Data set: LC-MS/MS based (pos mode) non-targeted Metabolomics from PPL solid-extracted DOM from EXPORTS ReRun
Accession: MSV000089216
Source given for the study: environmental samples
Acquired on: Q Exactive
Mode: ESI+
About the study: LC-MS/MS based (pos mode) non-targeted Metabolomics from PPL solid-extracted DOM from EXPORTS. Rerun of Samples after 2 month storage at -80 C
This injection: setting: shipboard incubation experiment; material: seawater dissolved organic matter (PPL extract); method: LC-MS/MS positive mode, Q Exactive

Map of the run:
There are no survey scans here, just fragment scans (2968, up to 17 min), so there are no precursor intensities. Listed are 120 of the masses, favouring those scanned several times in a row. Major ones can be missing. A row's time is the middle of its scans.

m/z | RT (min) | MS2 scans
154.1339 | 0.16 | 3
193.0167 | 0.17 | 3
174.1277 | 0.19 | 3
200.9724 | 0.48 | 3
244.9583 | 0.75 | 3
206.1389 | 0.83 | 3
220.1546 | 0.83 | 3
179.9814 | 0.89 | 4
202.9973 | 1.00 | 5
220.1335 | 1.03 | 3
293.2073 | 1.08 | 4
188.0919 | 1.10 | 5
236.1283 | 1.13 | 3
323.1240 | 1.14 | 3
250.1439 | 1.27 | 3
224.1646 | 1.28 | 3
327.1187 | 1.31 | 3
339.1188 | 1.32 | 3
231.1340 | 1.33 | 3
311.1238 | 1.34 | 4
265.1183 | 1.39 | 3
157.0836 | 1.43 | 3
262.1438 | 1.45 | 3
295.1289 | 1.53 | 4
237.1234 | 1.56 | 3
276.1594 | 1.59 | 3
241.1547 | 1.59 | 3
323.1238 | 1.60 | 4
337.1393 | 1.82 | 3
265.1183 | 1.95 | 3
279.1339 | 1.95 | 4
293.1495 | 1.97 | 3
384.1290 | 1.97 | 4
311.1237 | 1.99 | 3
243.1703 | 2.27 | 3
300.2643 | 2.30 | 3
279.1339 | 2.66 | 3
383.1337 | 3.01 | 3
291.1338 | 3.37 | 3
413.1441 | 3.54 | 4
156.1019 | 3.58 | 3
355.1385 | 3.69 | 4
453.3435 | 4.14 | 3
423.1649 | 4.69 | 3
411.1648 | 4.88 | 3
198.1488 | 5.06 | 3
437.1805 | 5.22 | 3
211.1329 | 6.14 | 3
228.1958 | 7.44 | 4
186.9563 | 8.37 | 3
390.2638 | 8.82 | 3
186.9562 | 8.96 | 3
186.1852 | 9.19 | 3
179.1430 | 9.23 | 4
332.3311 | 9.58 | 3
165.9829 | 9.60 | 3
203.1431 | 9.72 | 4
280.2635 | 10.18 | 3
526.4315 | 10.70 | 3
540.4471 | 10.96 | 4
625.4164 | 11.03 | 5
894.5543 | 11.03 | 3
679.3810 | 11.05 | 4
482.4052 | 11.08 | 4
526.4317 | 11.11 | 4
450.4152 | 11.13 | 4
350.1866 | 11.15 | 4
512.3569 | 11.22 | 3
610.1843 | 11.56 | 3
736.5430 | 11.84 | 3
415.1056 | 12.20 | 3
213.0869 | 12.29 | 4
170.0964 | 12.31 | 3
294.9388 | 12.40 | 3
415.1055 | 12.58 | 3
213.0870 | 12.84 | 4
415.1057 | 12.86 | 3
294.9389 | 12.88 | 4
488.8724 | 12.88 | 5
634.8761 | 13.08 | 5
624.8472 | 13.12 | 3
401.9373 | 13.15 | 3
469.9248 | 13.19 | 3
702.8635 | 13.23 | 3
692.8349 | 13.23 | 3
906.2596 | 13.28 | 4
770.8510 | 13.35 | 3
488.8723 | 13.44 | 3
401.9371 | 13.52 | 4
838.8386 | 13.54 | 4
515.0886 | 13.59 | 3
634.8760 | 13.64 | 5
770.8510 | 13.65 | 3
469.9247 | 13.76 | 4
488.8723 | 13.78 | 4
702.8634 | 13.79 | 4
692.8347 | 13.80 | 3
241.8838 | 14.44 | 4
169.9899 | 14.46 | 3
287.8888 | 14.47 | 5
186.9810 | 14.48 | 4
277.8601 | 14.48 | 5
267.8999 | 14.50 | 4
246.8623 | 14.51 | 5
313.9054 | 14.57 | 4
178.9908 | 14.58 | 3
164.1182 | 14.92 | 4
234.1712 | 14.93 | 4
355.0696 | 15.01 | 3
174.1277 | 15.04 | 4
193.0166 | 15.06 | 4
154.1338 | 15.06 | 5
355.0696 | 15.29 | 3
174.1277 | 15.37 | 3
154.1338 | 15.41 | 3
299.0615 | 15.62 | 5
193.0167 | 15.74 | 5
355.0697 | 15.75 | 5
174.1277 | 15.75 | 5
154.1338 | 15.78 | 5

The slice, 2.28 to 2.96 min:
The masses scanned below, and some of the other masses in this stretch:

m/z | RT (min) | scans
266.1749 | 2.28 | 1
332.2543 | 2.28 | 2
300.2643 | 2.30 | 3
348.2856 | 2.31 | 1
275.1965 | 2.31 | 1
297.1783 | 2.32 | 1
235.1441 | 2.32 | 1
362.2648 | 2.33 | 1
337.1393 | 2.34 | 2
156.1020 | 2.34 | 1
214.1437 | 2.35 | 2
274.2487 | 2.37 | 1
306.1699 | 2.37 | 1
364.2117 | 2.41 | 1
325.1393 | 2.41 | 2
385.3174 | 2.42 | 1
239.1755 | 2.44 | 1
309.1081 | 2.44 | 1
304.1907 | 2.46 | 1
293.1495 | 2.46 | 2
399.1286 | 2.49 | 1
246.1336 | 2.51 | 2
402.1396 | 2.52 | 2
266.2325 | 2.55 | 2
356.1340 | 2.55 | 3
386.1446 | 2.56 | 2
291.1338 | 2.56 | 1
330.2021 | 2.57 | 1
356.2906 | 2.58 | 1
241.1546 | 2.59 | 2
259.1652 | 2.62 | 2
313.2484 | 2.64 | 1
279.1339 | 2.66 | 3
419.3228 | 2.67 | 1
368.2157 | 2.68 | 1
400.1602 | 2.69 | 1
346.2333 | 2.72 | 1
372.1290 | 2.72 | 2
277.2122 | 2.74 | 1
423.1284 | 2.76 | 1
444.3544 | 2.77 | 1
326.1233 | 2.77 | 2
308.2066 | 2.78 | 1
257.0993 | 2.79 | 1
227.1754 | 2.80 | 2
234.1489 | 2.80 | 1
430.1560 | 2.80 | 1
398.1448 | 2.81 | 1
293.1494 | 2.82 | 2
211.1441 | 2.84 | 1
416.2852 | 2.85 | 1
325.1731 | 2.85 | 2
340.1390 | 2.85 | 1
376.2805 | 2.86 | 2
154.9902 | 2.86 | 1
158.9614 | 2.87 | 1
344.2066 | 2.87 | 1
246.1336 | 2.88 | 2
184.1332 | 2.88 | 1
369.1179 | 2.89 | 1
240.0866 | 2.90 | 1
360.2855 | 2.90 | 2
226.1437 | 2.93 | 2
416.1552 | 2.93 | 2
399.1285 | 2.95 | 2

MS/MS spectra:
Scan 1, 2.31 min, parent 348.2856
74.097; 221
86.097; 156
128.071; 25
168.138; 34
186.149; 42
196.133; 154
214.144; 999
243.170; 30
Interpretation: Fragments with one fitting formula: 86.097 C5H12N+, 74.097 C4H12N+.

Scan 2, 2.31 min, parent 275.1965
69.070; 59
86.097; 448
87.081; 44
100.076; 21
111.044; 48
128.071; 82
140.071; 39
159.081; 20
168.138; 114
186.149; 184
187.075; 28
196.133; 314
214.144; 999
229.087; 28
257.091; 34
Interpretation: Likely formula C13H26N2O4 ([M+H]+, ion C13H27N2O4+).
Assigned peaks:
69.070 = C5H9+
86.097 = C5H12N+
87.081 = C5H11O+
111.044 = C6H7O2+
128.071 = C6H10NO2+
168.138 = C10H18NO+
186.149 = C10H20NO2+ (C3H7NO2 lost)
196.133 = C11H18NO2+
214.144 = C11H20NO3+ (C2H7NO lost)

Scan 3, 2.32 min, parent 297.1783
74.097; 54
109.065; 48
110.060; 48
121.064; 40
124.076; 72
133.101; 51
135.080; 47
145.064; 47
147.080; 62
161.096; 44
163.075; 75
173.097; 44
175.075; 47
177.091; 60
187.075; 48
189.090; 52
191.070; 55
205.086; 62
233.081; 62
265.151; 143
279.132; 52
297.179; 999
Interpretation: Elutes with scan 2, and the two masses fit one molecule, C13H26N2O4, as [M+H]+ there and [M+Na]+ here. That would make the ion C13H26N2NaO4+.
Assigned peaks:
74.097 = C4H12N+
109.065 = C7H9O+
110.060 = C6H8NO+
121.064 = C8H9O+
124.076 = C7H10NO+
133.101 = C10H13+
135.080 = C9H11O+
145.064 = C10H9O+
147.080 = C10H11O+
161.096 = C11H13O+
163.075 = C10H11O2+
173.097 = C12H13O+
177.091 = C11H13O2+
297.179 = precursor

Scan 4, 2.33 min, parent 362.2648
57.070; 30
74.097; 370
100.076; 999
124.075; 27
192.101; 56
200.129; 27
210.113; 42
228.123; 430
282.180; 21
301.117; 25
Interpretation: Ion formula probably C17H36N3O5+. This ion alone may not settle the call.
Assigned peaks:
74.097 = C4H12N+
100.076 = C5H10NO+

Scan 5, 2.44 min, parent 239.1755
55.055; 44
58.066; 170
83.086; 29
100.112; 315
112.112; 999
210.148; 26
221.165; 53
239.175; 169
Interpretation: Likely formula C13H22N2O2 ([M+H]+, ion C13H23N2O2+).
Assigned peaks:
55.055 = C4H7+
58.066 = C3H8N+
100.112 = C6H14N+
112.112 = C7H14N+
221.165 = C13H21N2O+ (H2O lost)
239.175 = precursor

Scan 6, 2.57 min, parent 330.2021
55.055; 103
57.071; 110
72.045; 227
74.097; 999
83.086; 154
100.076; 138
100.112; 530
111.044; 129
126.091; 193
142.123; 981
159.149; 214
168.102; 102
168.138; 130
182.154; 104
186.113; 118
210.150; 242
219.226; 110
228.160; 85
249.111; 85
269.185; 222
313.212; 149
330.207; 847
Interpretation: Fragments with one fitting formula: 142.123 C8H16NO+, 126.091 C7H12NO+, 111.044 C6H7O2+, 100.112 C6H14N+, 100.076 C5H10NO+, 83.086 C6H11+, 74.097 C4H12N+, 72.045 C3H6NO+. Ranked ion formulas (unconfirmed): C15H28N3O5+ 0.37.

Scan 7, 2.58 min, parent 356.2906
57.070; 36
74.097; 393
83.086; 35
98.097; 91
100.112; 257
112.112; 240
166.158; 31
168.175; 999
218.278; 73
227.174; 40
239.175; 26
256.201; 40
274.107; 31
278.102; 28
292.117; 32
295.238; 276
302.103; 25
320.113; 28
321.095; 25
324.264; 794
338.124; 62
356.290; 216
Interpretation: Likely formula C19H37N3O3 ([M+H]+, ion C19H38N3O3+).
Assigned peaks:
74.097 = C4H12N+
98.097 = C6H12N+
100.112 = C6H14N+
112.112 = C7H14N+
168.175 = C11H22N+
295.238 = C17H31N2O2+ (C2H7NO lost)
356.290 = precursor

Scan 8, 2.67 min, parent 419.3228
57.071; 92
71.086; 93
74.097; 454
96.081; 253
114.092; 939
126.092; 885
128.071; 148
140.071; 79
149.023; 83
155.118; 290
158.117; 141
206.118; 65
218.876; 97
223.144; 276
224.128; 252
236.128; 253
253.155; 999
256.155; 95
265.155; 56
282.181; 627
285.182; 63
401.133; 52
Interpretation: Fragments with one fitting formula: 155.118 C8H15N2O+, 149.023 C8H5O3+, 140.071 C7H10NO2+, 128.071 C6H10NO2+, 126.092 C7H12NO+, 114.092 C6H12NO+, 96.081 C6H10N+, 74.097 C4H12N+.

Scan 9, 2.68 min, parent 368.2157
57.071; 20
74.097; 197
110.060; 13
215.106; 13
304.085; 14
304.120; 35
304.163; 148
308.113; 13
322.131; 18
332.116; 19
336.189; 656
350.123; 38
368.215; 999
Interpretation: Ion formula probably C16H31N3NaO5+. This ion alone may not settle the call.

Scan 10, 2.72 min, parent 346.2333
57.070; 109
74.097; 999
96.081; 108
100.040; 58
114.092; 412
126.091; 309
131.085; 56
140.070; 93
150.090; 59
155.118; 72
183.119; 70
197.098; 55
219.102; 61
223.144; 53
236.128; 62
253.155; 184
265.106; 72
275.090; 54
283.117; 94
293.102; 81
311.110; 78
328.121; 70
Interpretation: Fragments with one fitting formula: 155.118 C8H15N2O+, 114.092 C6H12NO+, 100.040 C4H6NO2+, 96.081 C6H10N+, 74.097 C4H12N+, 57.070 C4H9+.

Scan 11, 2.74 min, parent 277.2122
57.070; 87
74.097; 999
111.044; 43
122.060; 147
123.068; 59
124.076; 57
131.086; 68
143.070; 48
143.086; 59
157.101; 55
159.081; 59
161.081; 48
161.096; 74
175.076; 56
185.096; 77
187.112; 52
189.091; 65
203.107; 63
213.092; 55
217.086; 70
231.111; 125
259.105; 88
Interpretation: Fragments with one fitting formula: 74.097 C4H12N+, 57.070 C4H9+. Ranked ion formulas (unconfirmed): C13H29N2O4+ 0.28.

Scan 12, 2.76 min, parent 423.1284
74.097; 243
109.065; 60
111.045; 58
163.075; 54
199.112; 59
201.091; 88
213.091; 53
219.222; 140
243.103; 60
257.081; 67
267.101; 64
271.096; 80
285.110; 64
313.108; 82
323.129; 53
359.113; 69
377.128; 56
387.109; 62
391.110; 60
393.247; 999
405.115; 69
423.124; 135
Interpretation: Ion formula probably C20H23O10+. Much of the strong signal is not assigned to this ion.

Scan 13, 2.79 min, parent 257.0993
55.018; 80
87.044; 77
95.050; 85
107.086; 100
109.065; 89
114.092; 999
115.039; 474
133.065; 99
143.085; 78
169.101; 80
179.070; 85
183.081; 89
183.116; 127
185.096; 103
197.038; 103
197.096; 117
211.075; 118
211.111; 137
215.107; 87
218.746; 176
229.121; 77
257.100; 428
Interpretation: Fragments with one fitting formula: 133.065 C9H9O+, 115.039 C5H7O3+, 114.092 C6H12NO+, 107.086 C8H11+, 95.050 C6H7O+, 87.044 C4H7O2+.

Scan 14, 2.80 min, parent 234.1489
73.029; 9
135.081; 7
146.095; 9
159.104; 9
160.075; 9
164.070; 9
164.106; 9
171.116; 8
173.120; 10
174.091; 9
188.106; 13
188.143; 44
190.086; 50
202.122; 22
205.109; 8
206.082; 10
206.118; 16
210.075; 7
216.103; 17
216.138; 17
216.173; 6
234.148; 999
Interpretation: The ion is C14H20NO2+. A better scan would help confirm this.
Assigned peaks:
73.029 = C3H5O2+
135.081 = C9H11O+ (C5H9NO lost)
159.104 = C11H13N+•
164.070 = C9H10NO2+ (C5H10 lost)
164.106 = C10H14NO+ (C4H6O lost)
173.120 = C12H15N+•
174.091 = C11H12NO+ (C3H8O lost)
188.143 = C13H18N+ (CH2O2 lost)
190.086 = C11H12NO2+ (C3H8 lost)
206.118 = C12H16NO2+ (C2H4 lost)
234.148 = precursor

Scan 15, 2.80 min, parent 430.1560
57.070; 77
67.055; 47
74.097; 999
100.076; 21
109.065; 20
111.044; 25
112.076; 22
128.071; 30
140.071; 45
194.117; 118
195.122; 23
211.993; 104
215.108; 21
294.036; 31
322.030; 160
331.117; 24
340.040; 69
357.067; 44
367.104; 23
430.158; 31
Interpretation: Fragments with one fitting formula: 74.097 C4H12N+, 57.070 C4H9+.

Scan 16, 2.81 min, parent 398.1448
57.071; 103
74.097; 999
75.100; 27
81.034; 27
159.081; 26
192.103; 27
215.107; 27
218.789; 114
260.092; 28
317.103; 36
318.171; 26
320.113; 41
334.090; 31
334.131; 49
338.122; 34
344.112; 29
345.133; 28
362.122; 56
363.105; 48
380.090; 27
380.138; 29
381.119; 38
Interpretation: Ion formula probably C18H24NO9+. This ion alone may not settle the call.
Assigned peaks:
57.071 = C4H9+
74.097 = C4H12N+
320.113 = C16H18NO6+ (C2H6O3 lost)

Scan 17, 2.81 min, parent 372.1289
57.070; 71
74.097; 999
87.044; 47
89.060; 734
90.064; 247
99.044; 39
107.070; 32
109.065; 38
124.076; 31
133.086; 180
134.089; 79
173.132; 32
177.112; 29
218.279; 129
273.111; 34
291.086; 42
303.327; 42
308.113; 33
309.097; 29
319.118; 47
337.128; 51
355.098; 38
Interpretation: The ion is C16H22NO9+. A better scan would help confirm this.
Assigned peaks:
57.070 = C4H9+
87.044 = C4H7O2+
89.060 = C4H9O2+
133.086 = C6H13O3+

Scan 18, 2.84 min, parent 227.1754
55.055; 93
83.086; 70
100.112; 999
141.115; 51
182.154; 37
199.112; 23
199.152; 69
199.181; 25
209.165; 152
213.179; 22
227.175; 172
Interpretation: Likely formula C12H22N2O2 ([M+H]+, ion C12H23N2O2+).
Possible structures for C12H22N2O2 [M+H]+ (probability):
1,8-diazacyclotetradecane-2,7-dione, O=C1CCCCC(=O)NCCCCCCN1: 39%
other: 61%
Assigned peaks:
55.055 = C4H7+
83.086 = C6H11+
100.112 = C6H14N+
209.165 = C12H21N2O+ (H2O lost)
227.175 = precursor

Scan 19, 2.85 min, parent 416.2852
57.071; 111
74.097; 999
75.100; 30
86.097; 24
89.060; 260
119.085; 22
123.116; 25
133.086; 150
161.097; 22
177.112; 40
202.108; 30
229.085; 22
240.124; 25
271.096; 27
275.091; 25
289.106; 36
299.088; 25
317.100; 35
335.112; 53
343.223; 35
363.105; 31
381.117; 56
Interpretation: Ion formula probably C18H42NO9+.
Assigned peaks:
57.071 = C4H9+
89.060 = C4H9O2+
133.086 = C6H13O3+

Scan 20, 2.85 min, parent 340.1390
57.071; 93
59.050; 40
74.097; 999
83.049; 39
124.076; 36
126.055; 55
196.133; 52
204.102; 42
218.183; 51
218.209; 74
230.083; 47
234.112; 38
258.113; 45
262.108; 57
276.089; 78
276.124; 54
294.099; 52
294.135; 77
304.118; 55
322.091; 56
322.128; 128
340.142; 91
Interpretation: Likely formula C16H21NO7 ([M+H]+, ion C16H22NO7+).
Assigned peaks:
57.071 = C4H9+
59.050 = C3H7O+
74.097 = C4H12N+
126.055 = C6H8NO2+
196.133 = C11H18NO2+
204.102 = C12H14NO2+
258.113 = C15H16NO3+
262.108 = C14H16NO4+ (C2H6O3 lost)
276.124 = C15H18NO4+ (CH2O2 + H2O lost)
294.099 = C14H16NO6+ (C2H6O lost)
294.135 = C15H20NO5+ (CH2O2 lost)
304.118 = C16H18NO5+ (2 H2O lost)
340.142 = precursor

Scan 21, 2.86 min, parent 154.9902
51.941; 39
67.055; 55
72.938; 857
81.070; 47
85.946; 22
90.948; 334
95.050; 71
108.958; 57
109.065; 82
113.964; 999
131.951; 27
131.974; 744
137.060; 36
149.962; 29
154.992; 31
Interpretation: Reads as inorganic or metal-containing ion.

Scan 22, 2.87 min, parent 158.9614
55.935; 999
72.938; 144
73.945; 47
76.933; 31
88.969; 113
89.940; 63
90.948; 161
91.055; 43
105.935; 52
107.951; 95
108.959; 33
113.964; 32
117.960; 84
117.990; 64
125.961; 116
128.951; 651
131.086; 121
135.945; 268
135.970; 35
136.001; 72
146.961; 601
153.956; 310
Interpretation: Reads as salt cluster ion.

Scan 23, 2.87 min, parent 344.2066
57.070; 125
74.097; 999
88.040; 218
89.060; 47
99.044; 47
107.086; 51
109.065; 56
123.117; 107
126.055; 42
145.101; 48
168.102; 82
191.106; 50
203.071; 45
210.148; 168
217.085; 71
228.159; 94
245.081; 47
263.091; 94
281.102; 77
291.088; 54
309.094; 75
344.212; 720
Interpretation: Ranked ion formulas (unconfirmed): C17H30NO6+ 0.66. Assuming C17H30NO6+: assigned ions: 228.159 C12H22NO3+, 168.102 C9H14NO2+, 145.101 C11H13+, 123.117 C9H15+, 109.065 C7H9O+, 107.086 C8H11+, 99.044 C5H7O2+, 89.060 C4H9O2+, 57.070 C4H9+.

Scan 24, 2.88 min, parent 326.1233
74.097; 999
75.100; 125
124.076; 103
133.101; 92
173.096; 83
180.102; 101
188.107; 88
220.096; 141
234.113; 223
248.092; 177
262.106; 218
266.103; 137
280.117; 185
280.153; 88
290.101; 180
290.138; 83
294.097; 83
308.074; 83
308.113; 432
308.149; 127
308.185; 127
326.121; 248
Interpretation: Likely formula C15H19NO7 ([M+H]+, ion C15H20NO7+).
Assigned peaks:
74.097 = C4H12N+
124.076 = C7H10NO+
133.101 = C10H13+
173.096 = C12H13O+
180.102 = C10H14NO2+
188.107 = C12H14NO+
234.113 = C13H16NO3+ (C2H4O4 lost)
248.092 = C13H14NO4+ (C2H6O3 lost)
266.103 = C13H16NO5+ (C2H4O2 lost)
308.113 = C15H18NO6+ (H2O lost)
326.121 = precursor

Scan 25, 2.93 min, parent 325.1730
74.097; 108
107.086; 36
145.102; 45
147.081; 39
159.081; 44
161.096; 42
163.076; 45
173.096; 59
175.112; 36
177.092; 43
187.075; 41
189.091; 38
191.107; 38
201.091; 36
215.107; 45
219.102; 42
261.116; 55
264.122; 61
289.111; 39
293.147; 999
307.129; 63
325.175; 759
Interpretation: Ion formula probably C14H26N2NaO5+. This ion alone may not settle the call.
Assigned peaks:
74.097 = C4H12N+
145.102 = C11H13+
159.081 = C11H11O+
161.096 = C11H13O+
163.076 = C10H11O2+
173.096 = C12H13O+
177.092 = C11H13O2+
187.075 = C12H11O2+
219.102 = C13H15O3+
264.122 = C12H19NNaO4+ (C2H7NO lost)
293.147 = C13H22N2NaO4+ (CH4O lost)
325.175 = precursor

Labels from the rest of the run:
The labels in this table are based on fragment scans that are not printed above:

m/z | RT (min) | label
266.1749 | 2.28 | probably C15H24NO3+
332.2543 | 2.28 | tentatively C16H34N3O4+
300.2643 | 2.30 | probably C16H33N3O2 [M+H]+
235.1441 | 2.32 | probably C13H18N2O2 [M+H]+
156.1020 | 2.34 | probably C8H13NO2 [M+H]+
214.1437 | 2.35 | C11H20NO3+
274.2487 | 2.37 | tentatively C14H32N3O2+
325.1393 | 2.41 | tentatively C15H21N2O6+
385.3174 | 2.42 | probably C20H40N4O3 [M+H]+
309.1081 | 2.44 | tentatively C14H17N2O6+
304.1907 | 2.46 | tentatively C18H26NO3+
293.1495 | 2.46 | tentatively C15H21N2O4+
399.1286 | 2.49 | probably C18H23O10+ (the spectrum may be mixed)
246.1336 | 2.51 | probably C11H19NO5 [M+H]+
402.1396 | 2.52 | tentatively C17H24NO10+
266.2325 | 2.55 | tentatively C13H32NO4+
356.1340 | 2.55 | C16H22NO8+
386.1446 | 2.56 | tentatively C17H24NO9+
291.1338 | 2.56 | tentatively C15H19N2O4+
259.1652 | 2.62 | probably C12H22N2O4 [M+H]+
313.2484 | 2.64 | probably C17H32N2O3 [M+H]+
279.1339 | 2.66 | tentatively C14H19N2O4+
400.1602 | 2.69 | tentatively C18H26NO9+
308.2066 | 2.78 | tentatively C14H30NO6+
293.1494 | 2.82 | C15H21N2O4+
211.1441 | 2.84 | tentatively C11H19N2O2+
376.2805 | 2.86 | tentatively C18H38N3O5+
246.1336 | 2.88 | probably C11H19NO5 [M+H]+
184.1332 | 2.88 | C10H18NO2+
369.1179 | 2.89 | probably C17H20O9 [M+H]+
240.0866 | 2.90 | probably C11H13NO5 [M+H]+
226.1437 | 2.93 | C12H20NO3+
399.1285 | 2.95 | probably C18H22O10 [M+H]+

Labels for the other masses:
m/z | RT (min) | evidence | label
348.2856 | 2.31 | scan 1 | unknown
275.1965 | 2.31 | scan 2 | probably C13H26N2O4 [M+H]+
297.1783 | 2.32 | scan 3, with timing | probably [M+Na]+ of the molecule that gives 275.1965 (C13H26N2O4)
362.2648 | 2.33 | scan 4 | tentatively C17H36N3O5+
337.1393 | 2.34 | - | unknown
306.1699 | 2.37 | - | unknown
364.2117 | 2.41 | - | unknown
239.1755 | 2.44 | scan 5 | probably C13H22N2O2 [M+H]+
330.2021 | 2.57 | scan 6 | unknown
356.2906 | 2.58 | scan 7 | probably C19H37N3O3 [M+H]+
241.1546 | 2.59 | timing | probably [M+H-H2O]+ of the molecule that gives 259.1652 (C12H22N2O4)
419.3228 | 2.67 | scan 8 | unknown
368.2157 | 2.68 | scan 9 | tentatively C16H31N3NaO5+
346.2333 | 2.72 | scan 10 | unknown
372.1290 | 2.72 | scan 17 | probably C16H22NO9+
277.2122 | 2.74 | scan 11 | unknown
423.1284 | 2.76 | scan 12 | tentatively C20H23O10+ (the spectrum may be mixed)
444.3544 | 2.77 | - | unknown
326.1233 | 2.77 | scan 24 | probably C15H19NO7 [M+H]+
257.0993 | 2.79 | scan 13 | unknown
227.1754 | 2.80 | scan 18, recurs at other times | probably C12H22N2O2 [M+H]+ (perhaps background, or a peak's tail)
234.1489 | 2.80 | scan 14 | probably C14H20NO2+
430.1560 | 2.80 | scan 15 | unknown
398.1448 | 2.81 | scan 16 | tentatively C18H24NO9+
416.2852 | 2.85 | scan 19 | tentatively C18H42NO9+, in a PEG-type series, so probably a contaminant
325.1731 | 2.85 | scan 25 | tentatively C14H26N2NaO5+
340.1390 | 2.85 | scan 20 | probably C16H21NO7 [M+H]+
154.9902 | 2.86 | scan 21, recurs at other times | probably an inorganic or metal-containing ion (perhaps background, or a peak's tail)
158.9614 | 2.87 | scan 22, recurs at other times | probably a salt cluster ion (perhaps background, or a peak's tail)
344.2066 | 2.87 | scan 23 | unknown
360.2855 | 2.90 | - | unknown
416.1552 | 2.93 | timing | probably [M+NH4]+ of the molecule that gives 399.1285 (C18H22O10)

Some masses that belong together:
- At 2.31 min, 2 masses probably come from one molecule, C13H26N2O4: 275.1965 [M+H]+ and 297.1783 [M+Na]+.
- At 2.62 min, 2 masses probably come from one molecule, C12H22N2O4: 259.1652 [M+H]+ and 241.1546 [M+H-H2O]+.
- At 2.95 min, 2 masses probably come from one molecule, C18H22O10: 399.1285 [M+H]+ and 416.1552 [M+NH4]+.